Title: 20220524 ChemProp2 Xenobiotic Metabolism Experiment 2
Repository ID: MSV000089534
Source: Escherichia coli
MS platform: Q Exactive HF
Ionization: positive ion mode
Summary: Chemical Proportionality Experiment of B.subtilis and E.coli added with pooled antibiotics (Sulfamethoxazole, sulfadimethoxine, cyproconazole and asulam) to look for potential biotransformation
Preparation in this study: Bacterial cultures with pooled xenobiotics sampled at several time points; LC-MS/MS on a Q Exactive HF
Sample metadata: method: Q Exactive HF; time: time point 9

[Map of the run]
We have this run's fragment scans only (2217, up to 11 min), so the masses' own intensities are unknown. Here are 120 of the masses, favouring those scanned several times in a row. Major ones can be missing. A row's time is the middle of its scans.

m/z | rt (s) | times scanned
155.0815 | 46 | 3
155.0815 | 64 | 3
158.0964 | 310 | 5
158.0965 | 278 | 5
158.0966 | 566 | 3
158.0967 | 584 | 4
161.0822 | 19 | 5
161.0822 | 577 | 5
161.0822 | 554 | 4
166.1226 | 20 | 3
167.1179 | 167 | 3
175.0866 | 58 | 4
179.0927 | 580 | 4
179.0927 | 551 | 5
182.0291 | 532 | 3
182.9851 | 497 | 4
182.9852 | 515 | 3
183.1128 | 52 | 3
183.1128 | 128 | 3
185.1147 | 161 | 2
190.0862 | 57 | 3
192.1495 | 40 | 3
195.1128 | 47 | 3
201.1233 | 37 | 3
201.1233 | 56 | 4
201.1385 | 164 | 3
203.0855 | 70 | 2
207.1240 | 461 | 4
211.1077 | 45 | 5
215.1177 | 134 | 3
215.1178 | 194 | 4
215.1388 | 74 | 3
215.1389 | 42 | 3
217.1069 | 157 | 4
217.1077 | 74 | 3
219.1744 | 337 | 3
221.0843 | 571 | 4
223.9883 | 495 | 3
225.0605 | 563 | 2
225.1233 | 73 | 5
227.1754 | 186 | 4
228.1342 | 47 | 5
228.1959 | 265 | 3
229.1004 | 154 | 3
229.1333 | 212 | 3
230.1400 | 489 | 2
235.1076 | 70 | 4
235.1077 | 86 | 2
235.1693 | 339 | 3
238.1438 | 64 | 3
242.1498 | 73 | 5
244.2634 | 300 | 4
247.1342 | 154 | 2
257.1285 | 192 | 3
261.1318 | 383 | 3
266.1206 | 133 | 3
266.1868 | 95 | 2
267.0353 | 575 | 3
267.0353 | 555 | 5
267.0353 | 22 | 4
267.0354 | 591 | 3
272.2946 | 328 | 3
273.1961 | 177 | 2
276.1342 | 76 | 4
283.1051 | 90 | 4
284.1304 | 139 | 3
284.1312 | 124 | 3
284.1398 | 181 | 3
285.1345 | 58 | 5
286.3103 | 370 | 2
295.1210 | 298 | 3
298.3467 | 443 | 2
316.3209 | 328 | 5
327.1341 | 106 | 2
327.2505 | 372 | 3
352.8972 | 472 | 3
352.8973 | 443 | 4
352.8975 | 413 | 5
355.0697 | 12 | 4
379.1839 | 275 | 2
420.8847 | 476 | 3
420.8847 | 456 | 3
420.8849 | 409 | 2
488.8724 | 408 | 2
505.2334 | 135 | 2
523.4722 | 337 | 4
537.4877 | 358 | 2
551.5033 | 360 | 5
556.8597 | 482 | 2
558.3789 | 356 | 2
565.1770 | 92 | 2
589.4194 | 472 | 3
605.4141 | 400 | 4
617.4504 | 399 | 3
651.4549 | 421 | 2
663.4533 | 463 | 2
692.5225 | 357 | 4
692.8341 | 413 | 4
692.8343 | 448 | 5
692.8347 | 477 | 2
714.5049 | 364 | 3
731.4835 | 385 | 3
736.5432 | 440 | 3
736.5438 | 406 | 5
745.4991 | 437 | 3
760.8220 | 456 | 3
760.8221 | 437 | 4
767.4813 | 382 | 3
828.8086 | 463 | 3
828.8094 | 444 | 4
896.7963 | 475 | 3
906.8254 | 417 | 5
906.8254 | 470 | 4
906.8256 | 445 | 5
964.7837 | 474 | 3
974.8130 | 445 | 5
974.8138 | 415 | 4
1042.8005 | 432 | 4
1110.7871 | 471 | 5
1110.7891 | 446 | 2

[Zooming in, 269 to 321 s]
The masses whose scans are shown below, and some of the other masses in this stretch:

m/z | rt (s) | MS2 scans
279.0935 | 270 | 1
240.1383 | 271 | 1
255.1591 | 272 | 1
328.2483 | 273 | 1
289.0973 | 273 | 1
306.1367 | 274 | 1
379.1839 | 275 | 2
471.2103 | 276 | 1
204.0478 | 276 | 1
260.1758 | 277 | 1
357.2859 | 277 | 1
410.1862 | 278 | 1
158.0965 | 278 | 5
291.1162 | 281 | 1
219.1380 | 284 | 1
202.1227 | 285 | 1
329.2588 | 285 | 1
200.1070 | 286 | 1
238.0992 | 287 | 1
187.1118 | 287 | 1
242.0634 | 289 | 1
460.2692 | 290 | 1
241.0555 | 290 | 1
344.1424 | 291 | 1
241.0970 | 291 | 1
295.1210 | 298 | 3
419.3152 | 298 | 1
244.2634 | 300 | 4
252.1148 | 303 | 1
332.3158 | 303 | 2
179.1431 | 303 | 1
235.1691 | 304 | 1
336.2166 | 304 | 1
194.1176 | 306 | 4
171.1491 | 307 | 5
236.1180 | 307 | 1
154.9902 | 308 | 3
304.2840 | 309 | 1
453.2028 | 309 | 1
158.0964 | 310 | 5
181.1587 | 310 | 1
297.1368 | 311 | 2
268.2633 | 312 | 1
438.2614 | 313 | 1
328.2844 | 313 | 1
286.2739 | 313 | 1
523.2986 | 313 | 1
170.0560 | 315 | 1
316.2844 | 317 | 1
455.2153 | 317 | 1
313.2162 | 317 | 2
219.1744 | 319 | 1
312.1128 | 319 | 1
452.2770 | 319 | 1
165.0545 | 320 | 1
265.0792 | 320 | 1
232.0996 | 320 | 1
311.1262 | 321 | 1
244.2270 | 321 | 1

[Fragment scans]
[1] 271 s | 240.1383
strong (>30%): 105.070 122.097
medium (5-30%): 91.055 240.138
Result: Likely 2-phenyl-N-(2-phenylethyl)acetamide, O=C(Cc1ccccc1)NCCc1ccccc1 (C16H17NO, [M+H]+). Likely class: Benzene and substituted derivatives.
Structure candidates for C16H17NO [M+H]+, most likely first: 2-phenyl-N-(2-phenylethyl)acetamide, O=C(Cc1ccccc1)NCCc1ccccc1, p=0.72; not listed, p=0.28
Peaks: 91.055: C7H7+ benzyl/tropylium; 105.070: C8H9+ from *CCc1ccccc1; 122.097: C8H12N+ from *NCCc1ccccc1; 240.138: C16H18NO+ (precursor)

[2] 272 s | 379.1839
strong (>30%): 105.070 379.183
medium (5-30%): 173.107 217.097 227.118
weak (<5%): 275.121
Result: Ion C23H27N2OS+, likely [M+H]+ of C23H26N2OS; structure open.
Peaks: 105.070: C8H9+; 173.107: C11H13N2+; 227.118: C14H15N2O+; 275.121: C15H19N2OS+; 379.183: C23H27N2OS+ (precursor)

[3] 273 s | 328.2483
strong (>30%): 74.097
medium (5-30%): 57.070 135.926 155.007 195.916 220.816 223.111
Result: Composition C18H34NO4+; not identified further. This scan alone may not settle the call.
Peaks: 57.070: C4H9+; 74.097: C4H12N+

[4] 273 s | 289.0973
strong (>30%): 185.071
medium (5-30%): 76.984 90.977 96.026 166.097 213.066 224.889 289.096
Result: [M+H]+ of C18H12N2O2; best candidate, uncertain: Eudistomin y1, O=C(c1ccc(O)cc1)c1nccc2c1[nH]c1ccccc12.
Structure candidates for C18H12N2O2 [M+H]+, most likely first: Eudistomin y1, O=C(c1ccc(O)cc1)c1nccc2c1[nH]c1ccccc12, p=0.51; not listed, p=0.49
Peaks: 185.071: C11H9N2O+; 213.066: C12H9N2O2+ loss of C6H4; 289.096: C18H13N2O2+ (precursor)

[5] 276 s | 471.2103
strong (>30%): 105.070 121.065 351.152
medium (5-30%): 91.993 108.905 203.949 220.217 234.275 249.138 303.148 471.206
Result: By mass alone: 121.065 C8H9O+, 105.070 C8H9+. No formula scored well. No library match.

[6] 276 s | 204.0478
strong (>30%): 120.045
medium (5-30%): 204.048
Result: Best ion formula, uncertain: C11H10NOS+.
Peaks: 120.045: C7H6NO+ loss of C4H4S; 204.048: C11H10NOS+ (precursor)

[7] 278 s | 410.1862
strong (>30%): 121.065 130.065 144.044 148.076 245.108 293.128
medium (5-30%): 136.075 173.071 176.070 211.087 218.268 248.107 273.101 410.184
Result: Ion C26H24N3O2+, likely [M+H]+ of C26H23N3O2; structure open.
Peaks: 121.065: C8H9O+; 130.065: C9H8N+; 136.075: C8H10NO+; 144.044: C9H6NO+; 148.076: C9H10NO+; 173.071: C10H9N2O+; 176.070: C10H10NO2+; 211.087: C13H11N2O+; 245.108: C17H13N2+; 248.107: C17H14NO+; 293.128: C18H17N2O2+; 410.184: C26H24N3O2+ (precursor)

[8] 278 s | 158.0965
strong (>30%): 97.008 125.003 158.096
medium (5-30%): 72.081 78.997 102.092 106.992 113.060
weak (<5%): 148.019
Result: No formula scored well. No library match.

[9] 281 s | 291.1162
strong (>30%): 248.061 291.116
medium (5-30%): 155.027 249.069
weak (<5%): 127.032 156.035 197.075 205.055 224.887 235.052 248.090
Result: Composition C15H19N2O2S+; not identified further.
Peaks: 127.032: C5H7N2S+; 155.027: C6H7N2OS+; 197.075: C9H13N2OS+ loss of C6H6O; 248.061: C12H12N2O2S+•; 249.069: C12H13N2O2S+ loss of C3H6; 291.116: C15H19N2O2S+ (precursor)

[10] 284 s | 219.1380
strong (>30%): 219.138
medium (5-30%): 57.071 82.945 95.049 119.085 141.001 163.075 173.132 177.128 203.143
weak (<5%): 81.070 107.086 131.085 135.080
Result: Neutral losses: C2H2O to 177.128, CH2O2 to 173.132, C4H8 to 163.075. By mass alone: 173.132 C13H17+, 135.080 C9H11O+, 131.085 C10H11+, 119.085 C9H11+, 107.086 C8H11+, 95.049 C6H7O+, 81.070 C6H9+. No formula scored well. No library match.

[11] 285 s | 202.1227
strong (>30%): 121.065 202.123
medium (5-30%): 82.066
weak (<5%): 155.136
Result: Ion C13H16NO+, likely [M+H]+ of C13H15NO; structure open.
Peaks: 82.066: C5H8N+; 121.065: C8H9O+ loss of C5H7N; 202.123: C13H16NO+ (precursor)

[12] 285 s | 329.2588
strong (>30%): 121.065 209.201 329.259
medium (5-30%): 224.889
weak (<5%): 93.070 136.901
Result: Ion C21H33N2O+, likely [M+H]+ of C21H32N2O; structure open.
Peaks: 93.070: C7H9+; 121.065: C8H9O+; 209.201: C13H25N2+; 329.259: C21H33N2O+ (precursor)

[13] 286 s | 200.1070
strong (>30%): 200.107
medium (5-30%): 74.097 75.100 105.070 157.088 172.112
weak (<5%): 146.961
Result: Composition C13H14NO+; not identified further.
Structure candidates for C13H13NO [M+H]+, most likely first: 1-(2,6-dimethylphenyl)pyrrole-2-carbaldehyde, Cc1cccc(C)c1-n1cccc1C=O, p=0.13; 1-(2,3-dimethylphenyl)pyrrole-2-carbaldehyde, Cc1cccc(-n2cccc2C=O)c1C, p=0.06; not listed, p=0.81
Peaks: 105.070: C8H9+ loss of C5H5NO; 157.088: C11H11N+•; 172.112: C12H14N+ loss of CO; 200.107: C13H14NO+ (precursor)

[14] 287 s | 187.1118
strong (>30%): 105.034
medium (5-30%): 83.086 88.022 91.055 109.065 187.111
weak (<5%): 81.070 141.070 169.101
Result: Composition C13H15O+; not identified further.
Peaks: 81.070: C6H9+; 83.086: C6H11+; 91.055: C7H7+ loss of C6H8O; 105.034: C7H5O+ loss of C6H10; 109.065: C7H9O+ loss of C6H6; 141.070: C11H9+ loss of C2H6O; 169.101: C13H13+ loss of H2O; 187.111: C13H15O+ (precursor)

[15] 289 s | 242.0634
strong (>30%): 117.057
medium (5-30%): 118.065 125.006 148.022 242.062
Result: Ion C14H12NOS+, likely [M+H]+ of C14H11NOS; structure open.
Structure candidates for C14H11NOS [M+H]+, most likely first: 4-(1H-indol-3-yl-sulfanyl)phenol, Oc1ccc(Sc2c[nH]c3ccccc23)cc1, p=0.21; Oc1ccccc1Sc1c[nH]c2ccccc12 (in silico), p=0.15; not listed, p=0.64
Peaks: 117.057: C8H7N+•; 118.065: C8H8N+; 125.006: C6H5OS+; 148.022: C8H6NS+ loss of C6H6O; 242.062: C14H12NOS+ (precursor)

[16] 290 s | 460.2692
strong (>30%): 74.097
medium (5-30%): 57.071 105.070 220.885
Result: By mass alone: 105.070 C8H9+, 74.097 C4H12N+. Candidate ion formulas, none certain: C26H38NO6+, score 0.47. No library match.

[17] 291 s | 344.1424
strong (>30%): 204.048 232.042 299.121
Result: Best ion formula, uncertain: C18H22N3O2S+.
Peaks: 204.048: C11H10NOS+; 232.042: C12H10NO2S+; 299.121: C17H19N2OS+ loss of CH3NO

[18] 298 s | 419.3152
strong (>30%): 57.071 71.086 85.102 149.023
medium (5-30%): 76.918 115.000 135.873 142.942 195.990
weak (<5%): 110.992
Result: Ion C26H43O4+, likely [M+H]+ of C26H42O4; structure open. Likely class: Benzene and substituted derivatives.
Peaks: 57.071: C4H9+; 71.086: C5H11+; 85.102: C6H13+; 149.023: C8H5O3+

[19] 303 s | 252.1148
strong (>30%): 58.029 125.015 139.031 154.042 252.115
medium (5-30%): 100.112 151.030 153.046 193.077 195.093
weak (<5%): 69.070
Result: Ion C14H19ClNO+, likely [M+H]+ of C14H18ClNO; structure open. Likely class: Benzene and substituted derivatives.
Peaks: 58.029: C2H4NO+; 69.070: C5H9+; 100.112: C6H14N+; 125.015: C7H6Cl+; 139.031: C8H8Cl+; 151.030: C9H8Cl+; 153.046: C9H10Cl+ loss of C5H9NO; 154.042: C8H9ClN+ loss of C6H10O; 193.077: C12H14Cl+ loss of C2H5NO; 252.115: C14H19ClNO+ (precursor)

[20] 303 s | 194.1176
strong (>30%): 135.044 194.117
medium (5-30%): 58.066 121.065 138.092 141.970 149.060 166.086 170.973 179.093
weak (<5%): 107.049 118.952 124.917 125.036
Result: [M]+ of C11H16NO2; best candidate, uncertain: (4-carboxyphenyl)methyl-trimethylazanium, C[N+](C)(C)Cc1ccc(C(=O)O)cc1.
Structure candidates for C11H16NO2 [M]+, most likely first: (4-carboxyphenyl)methyl-trimethylazanium, C[N+](C)(C)Cc1ccc(C(=O)O)cc1, p=0.54; (3-carboxyphenyl)methyl-trimethylazanium, C[N+](C)(C)Cc1cccc(C(=O)O)c1, p=0.06; not listed, p=0.40
Peaks: 58.066: C3H8N+; 107.049: C7H7O+ loss of C4H9NO; 121.065: C8H9O+ loss of C3H7NO; 135.044: C8H7O2+ loss of C3H9N; 138.092: C8H12NO+ loss of C3H4O; 149.060: C9H9O2+ loss of C2H7N; 166.086: C9H12NO2+ loss of C2H4; 194.117: C11H16NO2+ (precursor)

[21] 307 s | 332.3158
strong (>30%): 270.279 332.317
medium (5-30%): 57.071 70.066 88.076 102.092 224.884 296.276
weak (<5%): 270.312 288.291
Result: Ion C19H42NO3+, likely [M+H]+ of C19H41NO3; structure open. Likely class: Organonitrogen compounds.
Structure candidates for C19H41NO3 [M+H]+, most likely first: CCCCCCCCCCCCCN(CCO)CCOCCO (in silico), p=0.20; not listed, p=0.80
Peaks: 57.071: C4H9+; 70.066: C4H8N+; 88.076: C4H10NO+; 102.092: C5H12NO+; 270.279: C17H36NO+ loss of C2H6O2; 332.317: C19H42NO3+ (precursor)

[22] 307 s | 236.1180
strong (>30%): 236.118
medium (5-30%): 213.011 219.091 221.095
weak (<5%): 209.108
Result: Best ion formula, uncertain: C15H14N3+.
Peaks: 209.108: C14H13N2+ loss of HCN; 219.091: C15H11N2+ loss of NH3; 221.095: C14H11N3+•; 236.118: C15H14N3+ (precursor)

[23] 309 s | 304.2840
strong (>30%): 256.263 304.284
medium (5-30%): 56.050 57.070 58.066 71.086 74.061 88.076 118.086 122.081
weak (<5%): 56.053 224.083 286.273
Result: [M+H]+ of C17H37NO3; a weak lead is N,N-bis(2-hydroxyethyl)tridecan-1-amine oxide, CCCCCCCCCCCCC[N+]([O-])(CCO)CCO or something close to it. Likely class: Organonitrogen compounds.
Peaks: 56.050: C3H6N+; 57.070: C4H9+; 58.066: C3H8N+; 71.086: C5H11+; 74.061: C3H8NO+; 88.076: C4H10NO+; 118.086: C5H12NO2+; 122.081: C4H12NO3+; 256.263: C16H34NO+ loss of CH4O2; 304.284: C17H38NO3+ (precursor)

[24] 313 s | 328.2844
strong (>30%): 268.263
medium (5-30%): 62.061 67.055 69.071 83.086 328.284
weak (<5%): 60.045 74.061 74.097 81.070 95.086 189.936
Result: Composition C19H38NO3+; not identified further.
Peaks: 60.045: C2H6NO+; 62.061: C2H8NO+; 67.055: C5H7+; 69.071: C5H9+; 74.061: C3H8NO+; 74.097: C4H12N+; 81.070: C6H9+; 83.086: C6H11+; 95.086: C7H11+; 268.263: C17H34NO+ loss of C2H4O2; 328.284: C19H38NO3+ (precursor)

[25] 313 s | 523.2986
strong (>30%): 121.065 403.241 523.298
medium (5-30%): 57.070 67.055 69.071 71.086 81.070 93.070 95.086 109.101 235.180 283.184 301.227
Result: By mass alone: 121.065 C8H9O+, 109.101 C8H13+, 95.086 C7H11+, 93.070 C7H9+, 81.070 C6H9+, 71.086 C5H11+, 67.055 C5H7+. Candidate ion formulas, none certain: C31H43N2O3S+, score 0.17. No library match.

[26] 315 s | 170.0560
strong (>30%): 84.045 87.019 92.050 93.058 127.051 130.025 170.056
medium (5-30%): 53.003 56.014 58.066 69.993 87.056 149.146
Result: Ion C6H8N3O3+, likely [M+H]+ of C6H7N3O3; structure open.
Structure candidates for C6H7N3O3 [M+H]+, most likely first: 6-prop-2-enoxy-1H-1,3,5-triazine-2,4-dione, C=CCOc1nc(=O)[nH]c(=O)[nH]1, p=0.12; 1-prop-2-enyl-1,3,5-triazinane-2,4,6-trione, C=CCn1c(=O)[nH]c(=O)[nH]c1=O, p=0.12; not listed, p=0.76
Peaks: 53.003: C3HO+; 56.014: C2H2NO+; 58.066: C3H8N+; 69.993: C2NO2+; 84.045: C4H6NO+ loss of C2H2N2O2; 87.019: C2H3N2O2+ loss of C4H5NO; 127.051: C5H7N2O2+ loss of HNCO; 130.025: C3H4N3O3+ loss of C3H4; 170.056: C6H8N3O3+ (precursor)

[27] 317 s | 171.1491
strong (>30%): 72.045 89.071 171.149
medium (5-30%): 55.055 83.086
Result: Ion C9H19N2O+, likely [M+H]+ of C9H18N2O; structure open.
Structure candidates for C9H18N2O [M+H]+, most likely first: 3-Cyclohexyl-1,1-dimethylurea, CN(C)C(=O)NC1CCCCC1, p=0.28; not listed, p=0.72
Peaks: 55.055: C4H7+; 72.045: C3H6NO+ loss of C6H13N; 83.086: C6H11+ loss of C3H8N2O; 89.071: C3H9N2O+ loss of C6H10; 171.149: C9H19N2O+ (precursor)

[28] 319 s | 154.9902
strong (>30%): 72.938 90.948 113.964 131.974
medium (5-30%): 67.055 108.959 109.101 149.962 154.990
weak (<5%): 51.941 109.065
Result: Likely inorganic or metal-containing ion.

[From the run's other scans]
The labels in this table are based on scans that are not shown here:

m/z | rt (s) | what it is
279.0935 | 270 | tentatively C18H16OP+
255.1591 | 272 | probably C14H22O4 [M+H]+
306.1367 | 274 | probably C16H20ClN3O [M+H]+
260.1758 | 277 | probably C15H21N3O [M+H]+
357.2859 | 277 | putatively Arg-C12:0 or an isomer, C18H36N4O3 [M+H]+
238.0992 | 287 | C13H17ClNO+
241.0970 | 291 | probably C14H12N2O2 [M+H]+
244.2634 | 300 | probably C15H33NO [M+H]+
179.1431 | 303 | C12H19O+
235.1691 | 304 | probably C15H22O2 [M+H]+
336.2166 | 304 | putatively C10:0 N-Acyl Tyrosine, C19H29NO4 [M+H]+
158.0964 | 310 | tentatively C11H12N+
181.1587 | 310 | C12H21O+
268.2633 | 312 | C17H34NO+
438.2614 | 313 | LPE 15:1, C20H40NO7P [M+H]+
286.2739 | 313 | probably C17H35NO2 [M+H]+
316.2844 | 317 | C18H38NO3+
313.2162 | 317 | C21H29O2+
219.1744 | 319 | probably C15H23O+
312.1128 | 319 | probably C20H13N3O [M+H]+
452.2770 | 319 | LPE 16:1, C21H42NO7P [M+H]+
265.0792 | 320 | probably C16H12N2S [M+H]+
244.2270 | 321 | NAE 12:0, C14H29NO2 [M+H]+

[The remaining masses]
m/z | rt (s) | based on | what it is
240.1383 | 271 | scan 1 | likely 2-phenyl-N-(2-phenylethyl)acetamide, C16H17NO [M+H]+
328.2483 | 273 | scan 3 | probably C18H34NO4+
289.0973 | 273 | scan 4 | tentatively Eudistomin y1, C18H12N2O2 [M+H]+
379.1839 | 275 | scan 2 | probably C23H26N2OS [M+H]+
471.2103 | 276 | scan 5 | unlabelled
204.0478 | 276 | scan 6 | tentatively C11H10NOS+
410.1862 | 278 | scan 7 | probably C26H23N3O2 [M+H]+
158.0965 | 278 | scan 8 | unlabelled
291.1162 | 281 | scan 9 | C15H19N2O2S+
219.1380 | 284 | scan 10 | unlabelled
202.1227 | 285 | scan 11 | probably C13H15NO [M+H]+
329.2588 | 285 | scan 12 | probably C21H32N2O [M+H]+
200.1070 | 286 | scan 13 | C13H14NO+
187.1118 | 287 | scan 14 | C13H15O+
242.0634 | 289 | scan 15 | probably C14H11NOS [M+H]+
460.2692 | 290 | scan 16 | unlabelled
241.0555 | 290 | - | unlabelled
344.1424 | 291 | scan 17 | tentatively C18H22N3O2S+
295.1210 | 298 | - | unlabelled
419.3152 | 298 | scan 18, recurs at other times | probably C26H42O4 [M+H]+ (perhaps background, or a peak's tail)
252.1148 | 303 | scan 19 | probably C14H18ClNO [M+H]+
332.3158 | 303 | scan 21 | probably C19H41NO3 [M+H]+
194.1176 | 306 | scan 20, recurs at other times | tentatively (4-carboxyphenyl)methyl-trimethylazanium, C11H16NO2 [M]+, usually a lab contaminant (perhaps background, or a peak's tail)
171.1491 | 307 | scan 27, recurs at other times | probably C9H18N2O [M+H]+ (perhaps background, or a peak's tail)
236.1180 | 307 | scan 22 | tentatively C15H14N3+
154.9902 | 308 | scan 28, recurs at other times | probably an inorganic or metal-containing ion (perhaps background, or a peak's tail)
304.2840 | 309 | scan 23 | tentatively N,N-bis(2-hydroxyethyl)tridecan-1-amine oxide or an isomer, C17H37NO3 [M+H]+, usually a lab contaminant
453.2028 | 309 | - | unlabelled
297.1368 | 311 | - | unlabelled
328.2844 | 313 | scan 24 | C19H38NO3+
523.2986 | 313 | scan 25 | unlabelled
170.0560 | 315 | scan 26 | probably C6H7N3O3 [M+H]+
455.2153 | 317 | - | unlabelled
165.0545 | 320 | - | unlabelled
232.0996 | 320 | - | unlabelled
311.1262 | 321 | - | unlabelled